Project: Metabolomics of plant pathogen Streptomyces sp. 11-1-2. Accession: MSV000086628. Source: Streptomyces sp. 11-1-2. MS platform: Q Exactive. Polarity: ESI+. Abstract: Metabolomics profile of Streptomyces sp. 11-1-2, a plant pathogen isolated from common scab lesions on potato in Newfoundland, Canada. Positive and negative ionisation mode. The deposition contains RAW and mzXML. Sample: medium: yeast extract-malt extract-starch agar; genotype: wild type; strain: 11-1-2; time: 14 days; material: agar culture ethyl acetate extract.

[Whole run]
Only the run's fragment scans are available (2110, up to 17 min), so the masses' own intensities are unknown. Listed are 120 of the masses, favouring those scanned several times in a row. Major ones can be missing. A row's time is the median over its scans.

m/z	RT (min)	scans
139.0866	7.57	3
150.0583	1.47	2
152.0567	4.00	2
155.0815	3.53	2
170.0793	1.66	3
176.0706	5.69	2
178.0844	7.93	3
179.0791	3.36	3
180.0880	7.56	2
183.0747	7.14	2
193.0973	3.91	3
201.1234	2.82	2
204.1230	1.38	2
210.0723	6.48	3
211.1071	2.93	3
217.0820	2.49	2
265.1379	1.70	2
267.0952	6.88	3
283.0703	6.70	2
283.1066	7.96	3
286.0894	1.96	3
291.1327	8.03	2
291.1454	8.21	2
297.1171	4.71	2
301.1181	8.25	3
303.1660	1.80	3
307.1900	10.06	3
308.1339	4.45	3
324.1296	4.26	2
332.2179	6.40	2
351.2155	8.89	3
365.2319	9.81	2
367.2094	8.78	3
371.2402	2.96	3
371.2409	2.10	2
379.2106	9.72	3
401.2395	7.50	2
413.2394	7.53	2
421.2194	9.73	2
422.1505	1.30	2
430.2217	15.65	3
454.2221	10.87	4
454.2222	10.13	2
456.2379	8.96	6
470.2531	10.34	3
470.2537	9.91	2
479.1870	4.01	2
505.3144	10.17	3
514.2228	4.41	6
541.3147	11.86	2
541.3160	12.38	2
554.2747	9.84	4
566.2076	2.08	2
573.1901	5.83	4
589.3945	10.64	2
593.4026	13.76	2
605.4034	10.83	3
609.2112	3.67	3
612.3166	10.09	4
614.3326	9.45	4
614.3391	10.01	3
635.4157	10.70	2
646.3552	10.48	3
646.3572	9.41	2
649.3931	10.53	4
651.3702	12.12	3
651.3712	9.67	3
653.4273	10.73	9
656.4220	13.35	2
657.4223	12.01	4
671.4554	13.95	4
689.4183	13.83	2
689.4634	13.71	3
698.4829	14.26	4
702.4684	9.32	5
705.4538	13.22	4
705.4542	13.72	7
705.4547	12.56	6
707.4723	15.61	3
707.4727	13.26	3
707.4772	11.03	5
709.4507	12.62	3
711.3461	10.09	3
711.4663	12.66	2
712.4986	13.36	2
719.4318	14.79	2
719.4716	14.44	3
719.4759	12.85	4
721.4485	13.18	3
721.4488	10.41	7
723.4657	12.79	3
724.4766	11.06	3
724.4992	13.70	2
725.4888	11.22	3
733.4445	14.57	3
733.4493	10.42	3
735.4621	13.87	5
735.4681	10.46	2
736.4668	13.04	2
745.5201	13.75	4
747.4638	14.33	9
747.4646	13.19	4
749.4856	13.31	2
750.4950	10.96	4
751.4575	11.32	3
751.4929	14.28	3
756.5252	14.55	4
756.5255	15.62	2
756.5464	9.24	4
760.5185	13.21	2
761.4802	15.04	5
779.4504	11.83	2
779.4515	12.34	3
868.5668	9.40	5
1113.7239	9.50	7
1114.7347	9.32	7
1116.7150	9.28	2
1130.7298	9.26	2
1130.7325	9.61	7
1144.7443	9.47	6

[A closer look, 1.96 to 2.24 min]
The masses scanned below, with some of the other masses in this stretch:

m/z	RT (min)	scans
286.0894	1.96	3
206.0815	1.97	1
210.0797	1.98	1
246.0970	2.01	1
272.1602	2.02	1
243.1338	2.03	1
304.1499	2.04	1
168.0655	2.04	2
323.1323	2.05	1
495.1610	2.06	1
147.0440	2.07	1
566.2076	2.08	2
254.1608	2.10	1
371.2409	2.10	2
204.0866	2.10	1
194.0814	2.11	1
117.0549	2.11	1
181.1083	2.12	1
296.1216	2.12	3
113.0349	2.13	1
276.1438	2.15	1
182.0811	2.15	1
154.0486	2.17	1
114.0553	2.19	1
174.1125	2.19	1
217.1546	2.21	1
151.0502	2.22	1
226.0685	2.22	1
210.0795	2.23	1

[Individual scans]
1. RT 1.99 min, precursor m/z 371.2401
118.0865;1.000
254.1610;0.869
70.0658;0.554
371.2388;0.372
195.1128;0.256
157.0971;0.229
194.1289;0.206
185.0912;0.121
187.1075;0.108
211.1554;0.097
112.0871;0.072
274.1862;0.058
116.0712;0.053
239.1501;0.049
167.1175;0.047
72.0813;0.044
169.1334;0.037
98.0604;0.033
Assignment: Low-mass fragments fit 157.0971 C7H13N2O2+, 118.0865 C5H12NO2+, 116.0712 C5H10NO2+, 112.0871 C5H10N3+.

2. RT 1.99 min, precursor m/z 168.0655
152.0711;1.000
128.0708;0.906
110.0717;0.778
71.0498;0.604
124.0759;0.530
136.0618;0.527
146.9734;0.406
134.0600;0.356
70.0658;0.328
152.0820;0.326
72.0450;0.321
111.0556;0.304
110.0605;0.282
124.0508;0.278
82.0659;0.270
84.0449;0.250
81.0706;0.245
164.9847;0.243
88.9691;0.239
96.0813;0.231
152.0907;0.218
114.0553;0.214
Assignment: Composition C8H10NO3+; not identified further.

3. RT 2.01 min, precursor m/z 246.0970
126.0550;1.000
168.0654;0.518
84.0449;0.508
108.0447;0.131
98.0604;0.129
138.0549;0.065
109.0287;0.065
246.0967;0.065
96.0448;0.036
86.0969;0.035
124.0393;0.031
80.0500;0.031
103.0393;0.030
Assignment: Composition C10H16NO6+; not identified further. Class: Organooxygen compounds.
Peak assignments:
  246.0967: precursor
  168.0654: C8H10NO3+ (C2H6O3 lost)
  138.0549: C7H8NO2+
  126.0550: C6H8NO2+
  109.0287: C6H5O2+
  108.0447: C6H6NO+
  98.0604: C5H8NO+
  84.0449: C4H6NO+

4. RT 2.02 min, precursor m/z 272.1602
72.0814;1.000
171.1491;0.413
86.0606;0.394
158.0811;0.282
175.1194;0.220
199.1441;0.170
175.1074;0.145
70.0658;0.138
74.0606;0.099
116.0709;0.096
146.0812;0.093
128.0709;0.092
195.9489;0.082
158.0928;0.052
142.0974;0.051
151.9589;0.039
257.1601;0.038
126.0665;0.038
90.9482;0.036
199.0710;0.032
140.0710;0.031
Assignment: Ion formula probably C12H22N3O4+. This spectrum alone may not be enough to confirm it.
Peak assignments:
  199.1441: C10H19N2O2+ (C2H3NO2 lost)
  175.1074: C7H15N2O3+ (C5H7NO lost)
  171.1491: C9H19N2O+
  158.0928: C6H12N3O2+
  158.0811: C7H12NO3+
  146.0812: C6H12NO3+
  142.0974: C6H12N3O+
  128.0709: C6H10NO2+
  116.0709: C5H10NO2+
  86.0606: C4H8NO+
  74.0606: C3H8NO+
  72.0814: C4H10N+
  70.0658: C4H8N+

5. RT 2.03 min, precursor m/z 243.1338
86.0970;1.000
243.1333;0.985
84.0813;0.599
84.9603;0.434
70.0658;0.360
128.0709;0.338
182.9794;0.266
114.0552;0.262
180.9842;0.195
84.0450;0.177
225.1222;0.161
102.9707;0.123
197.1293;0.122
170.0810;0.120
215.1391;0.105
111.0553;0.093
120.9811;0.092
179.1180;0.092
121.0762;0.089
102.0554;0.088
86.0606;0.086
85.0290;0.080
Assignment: Composition C11H19N2O4+; not identified further.
Peak assignments:
  243.1333: precursor
  215.1391: C10H19N2O3+ (CO lost)
  197.1293: C10H17N2O2+ (CH2O2 lost)
  179.1180: C10H15N2O+ (CH2O2 + H2O lost)
  170.0810: C8H12NO3+ (C3H7NO lost)
  128.0709: C6H10NO2+
  121.0762: C7H9N2+
  114.0552: C5H8NO2+
  111.0553: C5H7N2O+
  102.0554: C4H8NO2+
  86.0970: C5H12N+
  86.0606: C4H8NO+
  85.0290: C4H5O2+
  84.0813: C5H10N+
  84.0450: C4H6NO+
  70.0658: C4H8N+

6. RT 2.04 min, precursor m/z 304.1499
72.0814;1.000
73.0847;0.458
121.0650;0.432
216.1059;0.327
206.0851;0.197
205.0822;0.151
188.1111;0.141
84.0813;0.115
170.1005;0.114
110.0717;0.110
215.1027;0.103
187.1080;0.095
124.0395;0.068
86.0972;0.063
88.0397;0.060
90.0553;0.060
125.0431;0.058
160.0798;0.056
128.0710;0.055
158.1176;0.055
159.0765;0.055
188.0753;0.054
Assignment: C12H22N3O6+; most likely C12H21N3O6 as [M+H]+. No structure assigned. This scan alone may not settle the call.
Peak assignments:
  215.1027: C9H15N2O4+ (C3H7NO2 lost)
  205.0822: C7H13N2O5+ (C5H9NO lost)
  187.1080: C8H15N2O3+
  159.0765: C6H11N2O3+
  158.1176: C8H16NO2+
  128.0710: C6H10NO2+
  124.0395: C6H6NO2+
  121.0650: C8H9O+
  110.0717: C5H8N3+
  90.0553: C3H8NO2+
  88.0397: C3H6NO2+
  86.0972: C5H12N+
  84.0813: C5H10N+
  72.0814: C4H10N+

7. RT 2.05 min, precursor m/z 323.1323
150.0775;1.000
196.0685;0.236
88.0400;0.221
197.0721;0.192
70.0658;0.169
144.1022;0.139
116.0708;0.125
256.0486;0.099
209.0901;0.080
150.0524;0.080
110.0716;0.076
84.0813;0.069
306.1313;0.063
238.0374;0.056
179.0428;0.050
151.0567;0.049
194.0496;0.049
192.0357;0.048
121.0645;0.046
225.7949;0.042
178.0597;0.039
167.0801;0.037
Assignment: Low-mass fragments fit 150.0775 C6H8N5+, 144.1022 C7H14NO2+, 116.0708 C5H10NO2+, 110.0716 C5H8N3+, 84.0813 C5H10N+.

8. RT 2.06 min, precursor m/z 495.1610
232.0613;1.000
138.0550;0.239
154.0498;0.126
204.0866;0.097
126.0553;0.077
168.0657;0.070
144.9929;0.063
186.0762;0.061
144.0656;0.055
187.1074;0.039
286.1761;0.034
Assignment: Low-mass fragments fit 168.0657 C8H10NO3+, 154.0498 C7H8NO3+, 144.0656 C6H10NO3+, 138.0550 C7H8NO2+, 126.0553 C6H8NO2+.

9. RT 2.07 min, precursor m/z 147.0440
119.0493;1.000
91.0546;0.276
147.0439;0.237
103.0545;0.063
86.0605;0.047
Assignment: Composition C9H7O2+; not identified further.
Peak assignments:
  147.0439: precursor
  119.0493: C8H7O+ (CO lost)
  103.0545: C8H7+ (CO2 lost)
  91.0546: C7H7+ (C2O2 lost)

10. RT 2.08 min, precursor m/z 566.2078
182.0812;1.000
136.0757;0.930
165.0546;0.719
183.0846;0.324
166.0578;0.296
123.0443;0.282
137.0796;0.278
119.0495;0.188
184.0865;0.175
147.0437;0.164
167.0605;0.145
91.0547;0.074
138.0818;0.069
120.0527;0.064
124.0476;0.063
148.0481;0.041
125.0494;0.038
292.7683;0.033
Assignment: Low-mass fragments fit 136.0757 C8H10NO+, 123.0443 C7H7O2+, 91.0547 C7H7+. Often a marker: 136.0757 (tyrosine immonium); isomers are possible.

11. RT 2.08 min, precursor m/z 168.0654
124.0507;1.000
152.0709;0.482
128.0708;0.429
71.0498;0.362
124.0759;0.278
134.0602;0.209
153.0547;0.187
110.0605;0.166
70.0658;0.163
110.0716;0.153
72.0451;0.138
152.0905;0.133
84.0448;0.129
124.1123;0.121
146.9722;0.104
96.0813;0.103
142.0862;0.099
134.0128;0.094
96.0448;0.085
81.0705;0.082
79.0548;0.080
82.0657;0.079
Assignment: Composition C8H10NO3+; not identified further.

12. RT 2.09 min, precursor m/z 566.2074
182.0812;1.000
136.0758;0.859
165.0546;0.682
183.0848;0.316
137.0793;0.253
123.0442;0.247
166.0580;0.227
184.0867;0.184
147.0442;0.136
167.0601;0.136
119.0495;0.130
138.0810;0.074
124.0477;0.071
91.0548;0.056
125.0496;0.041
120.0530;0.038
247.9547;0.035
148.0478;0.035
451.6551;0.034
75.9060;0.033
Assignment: Low-mass fragments fit 136.0758 C8H10NO+, 123.0442 C7H7O2+, 91.0548 C7H7+. Often a marker: 136.0758 (tyrosine immonium); isomers are possible.

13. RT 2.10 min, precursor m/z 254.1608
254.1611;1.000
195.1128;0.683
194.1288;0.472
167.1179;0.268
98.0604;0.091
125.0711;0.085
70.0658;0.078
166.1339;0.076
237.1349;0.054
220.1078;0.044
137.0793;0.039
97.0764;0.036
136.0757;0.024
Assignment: Composition C11H20N5O2+; not identified further. Class: Carboxylic acids and derivatives.
Peak assignments:
  254.1611: precursor
  237.1349: C11H17N4O2+ (NH3 lost)
  195.1128: C10H15N2O2+ (CH5N3 lost)
  194.1288: C10H16N3O+ (CH4N2O lost)
  167.1179: C9H15N2O+ (C2H5N3O lost)
  166.1339: C9H16N3+ (C2H4N2O2 lost)
  125.0711: C6H9N2O+
  98.0604: C5H8NO+
  97.0764: C5H9N2+
  70.0658: C4H8N+

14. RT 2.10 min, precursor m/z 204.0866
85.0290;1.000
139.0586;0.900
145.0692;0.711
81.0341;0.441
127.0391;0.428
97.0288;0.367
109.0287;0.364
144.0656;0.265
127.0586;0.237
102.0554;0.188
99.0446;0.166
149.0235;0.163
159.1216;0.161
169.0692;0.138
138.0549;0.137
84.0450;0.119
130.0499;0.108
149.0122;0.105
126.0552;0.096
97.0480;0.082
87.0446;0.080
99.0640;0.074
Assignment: Ion formula probably C8H14NO5+.
Peak assignments:
  127.0391: C6H7O3+ (C2H7NO2 lost)
  109.0287: C6H5O2+
  99.0446: C5H7O2+
  97.0288: C5H5O2+
  87.0446: C4H7O2+
  85.0290: C4H5O2+
  81.0341: C5H5O+

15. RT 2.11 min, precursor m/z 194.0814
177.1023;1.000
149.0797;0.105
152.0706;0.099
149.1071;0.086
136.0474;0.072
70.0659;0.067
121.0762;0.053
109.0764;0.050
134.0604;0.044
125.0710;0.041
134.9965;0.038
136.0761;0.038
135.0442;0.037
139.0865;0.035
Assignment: Ion formula probably C10H12NO3+. This scan alone may not settle the call. Much of the strong signal is not assigned to this ion.

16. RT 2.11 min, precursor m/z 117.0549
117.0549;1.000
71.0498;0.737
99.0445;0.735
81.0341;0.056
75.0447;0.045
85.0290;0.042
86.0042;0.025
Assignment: C5H9O3+; most likely C5H8O3 as [M+H]+. No structure assigned.
Peak assignments:
  117.0549: precursor
  99.0445: C5H7O2+ (H2O lost)
  85.0290: C4H5O2+ (CH4O lost)
  81.0341: C5H5O+ (2 H2O lost)
  75.0447: C3H7O2+ (C2H2O lost)
  71.0498: C4H7O+ (CH2O2 lost)

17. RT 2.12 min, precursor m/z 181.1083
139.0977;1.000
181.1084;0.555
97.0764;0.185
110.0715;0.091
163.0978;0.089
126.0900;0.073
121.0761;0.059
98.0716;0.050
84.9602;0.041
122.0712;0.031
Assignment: Composition C8H13N4O+; not identified further.
Peak assignments:
  181.1084: precursor
  163.0978: C8H11N4+ (H2O lost)
  139.0977: C6H11N4+ (C2H2O lost)
  121.0761: C7H9N2+ (CH4N2O lost)
  110.0715: C5H8N3+ (C3H5NO lost)
  98.0716: C4H8N3+ (C4H5NO lost)
  97.0764: C5H9N2+ (C3H4N2O lost)

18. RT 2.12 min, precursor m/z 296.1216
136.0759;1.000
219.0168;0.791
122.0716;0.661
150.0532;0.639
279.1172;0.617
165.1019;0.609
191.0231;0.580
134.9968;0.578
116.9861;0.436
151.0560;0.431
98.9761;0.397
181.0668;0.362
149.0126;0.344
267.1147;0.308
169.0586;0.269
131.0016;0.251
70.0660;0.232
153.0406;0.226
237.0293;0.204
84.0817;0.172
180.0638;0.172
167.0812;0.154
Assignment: Low-mass fragments fit 136.0759 C8H10NO+, 122.0716 C6H8N3+. Often a marker: 136.0759 (tyrosine immonium); isomers are possible.

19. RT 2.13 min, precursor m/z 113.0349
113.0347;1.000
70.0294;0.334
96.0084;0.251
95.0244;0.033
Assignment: [M+H]+ of C4H4N2O2; best candidate, uncertain: Uracil, O=c1cc[nH]c(=O)[nH]1. Class: Diazines.
Candidates for C4H4N2O2 [M+H]+, with the chance of each:
  Uracil, O=c1cc[nH]c(=O)[nH]1 (0.53)
  not listed (0.47)
Peak assignments:
  113.0347: precursor
  96.0084: C4H2NO2+ (NH3 lost)
  95.0244: C4H3N2O+ (H2O lost)
  70.0294: C3H4NO+ (HNCO lost)

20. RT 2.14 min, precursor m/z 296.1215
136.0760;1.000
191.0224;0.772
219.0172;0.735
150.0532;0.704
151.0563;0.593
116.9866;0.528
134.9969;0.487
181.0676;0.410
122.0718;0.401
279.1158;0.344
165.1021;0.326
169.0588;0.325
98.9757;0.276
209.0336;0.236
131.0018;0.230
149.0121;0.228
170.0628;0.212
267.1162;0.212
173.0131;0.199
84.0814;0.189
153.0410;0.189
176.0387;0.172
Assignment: Low-mass fragments fit 165.1021 C9H13N2O+, 136.0760 C8H10NO+, 122.0718 C6H8N3+, 84.0814 C5H10N+. Often a marker: 136.0760 (tyrosine immonium), 84.0814 (lysine or pipecolate immonium); isomers are possible.

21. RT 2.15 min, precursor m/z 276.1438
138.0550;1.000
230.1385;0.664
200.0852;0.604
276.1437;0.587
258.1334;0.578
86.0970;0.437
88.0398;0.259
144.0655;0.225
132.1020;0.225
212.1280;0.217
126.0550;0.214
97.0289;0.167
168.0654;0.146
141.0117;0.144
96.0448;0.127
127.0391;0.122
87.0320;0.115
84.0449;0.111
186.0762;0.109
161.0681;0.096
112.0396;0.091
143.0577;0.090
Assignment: Composition C12H22NO6+; not identified further.
Candidates for C12H23NO7 [M+H-H2O]+, with the chance of each:
  CC(C)CC(NC(C=O)C(O)C(O)C(O)CO)C(=O)O (0.24)
  CC(C)CC(NCC(=O)C(O)C(O)C(O)CO)C(=O)O (0.06)
  not listed (0.70)
Peak assignments:
  276.1437: precursor
  258.1334: C12H20NO5+ (H2O lost)
  230.1385: C11H20NO4+ (CH2O2 lost)
  212.1280: C11H18NO3+ (CH2O2 + H2O lost)
  186.0762: C8H12NO4+ (C4H10O2 lost)
  144.0655: C6H10NO3+
  138.0550: C7H8NO2+
  132.1020: C6H14NO2+
  127.0391: C6H7O3+
  126.0550: C6H8NO2+
  112.0396: C5H6NO2+
  97.0289: C5H5O2+
  96.0448: C5H6NO+
  88.0398: C3H6NO2+
  86.0970: C5H12N+
  84.0449: C4H6NO+

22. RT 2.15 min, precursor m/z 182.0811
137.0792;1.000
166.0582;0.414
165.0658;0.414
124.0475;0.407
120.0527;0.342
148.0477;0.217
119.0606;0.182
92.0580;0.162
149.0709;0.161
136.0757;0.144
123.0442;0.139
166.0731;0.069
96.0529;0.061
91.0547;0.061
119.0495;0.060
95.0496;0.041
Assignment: Composition C9H12NO3+; not identified further. Much of the strong signal is not assigned to this ion.

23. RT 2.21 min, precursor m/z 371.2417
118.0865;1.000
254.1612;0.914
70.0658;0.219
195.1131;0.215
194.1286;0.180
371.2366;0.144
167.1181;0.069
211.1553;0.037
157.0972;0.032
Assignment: Low-mass fragments fit 167.1181 C9H15N2O+, 118.0865 C5H12NO2+.

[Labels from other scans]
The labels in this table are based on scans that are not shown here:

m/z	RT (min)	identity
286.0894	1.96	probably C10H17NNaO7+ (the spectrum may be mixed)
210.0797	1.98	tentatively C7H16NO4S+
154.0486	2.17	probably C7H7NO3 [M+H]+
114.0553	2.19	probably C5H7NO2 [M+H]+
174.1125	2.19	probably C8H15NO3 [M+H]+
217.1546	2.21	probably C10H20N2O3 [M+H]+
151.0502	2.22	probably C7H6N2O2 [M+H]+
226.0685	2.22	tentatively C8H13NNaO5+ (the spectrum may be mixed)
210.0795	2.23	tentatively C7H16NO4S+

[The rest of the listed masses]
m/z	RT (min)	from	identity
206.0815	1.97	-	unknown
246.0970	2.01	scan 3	C10H16NO6+
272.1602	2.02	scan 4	tentatively C12H22N3O4+
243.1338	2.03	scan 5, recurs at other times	C11H19N2O4+ (perhaps background, or a peak's tail)
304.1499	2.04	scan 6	probably C12H21N3O6 [M+H]+
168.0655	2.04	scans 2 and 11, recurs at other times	probably C8H10NO3+ (perhaps background, or a peak's tail)
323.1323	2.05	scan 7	unknown
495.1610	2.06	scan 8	unknown
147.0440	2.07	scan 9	C9H7O2+
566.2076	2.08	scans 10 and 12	unknown
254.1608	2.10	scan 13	C11H20N5O2+
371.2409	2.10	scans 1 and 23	unknown
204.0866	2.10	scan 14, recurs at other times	tentatively C8H14NO5+ (perhaps background, or a peak's tail)
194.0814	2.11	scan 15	tentatively C10H12NO3+ (the spectrum may be mixed)
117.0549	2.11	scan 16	probably C5H8O3 [M+H]+
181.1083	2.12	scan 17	C8H13N4O+
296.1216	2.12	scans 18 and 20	unknown
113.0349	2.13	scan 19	tentatively Uracil, C4H4N2O2 [M+H]+
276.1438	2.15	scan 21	C12H22NO6+
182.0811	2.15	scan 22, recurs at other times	probably C9H12NO3+ (the spectrum may be mixed) (perhaps background, or a peak's tail)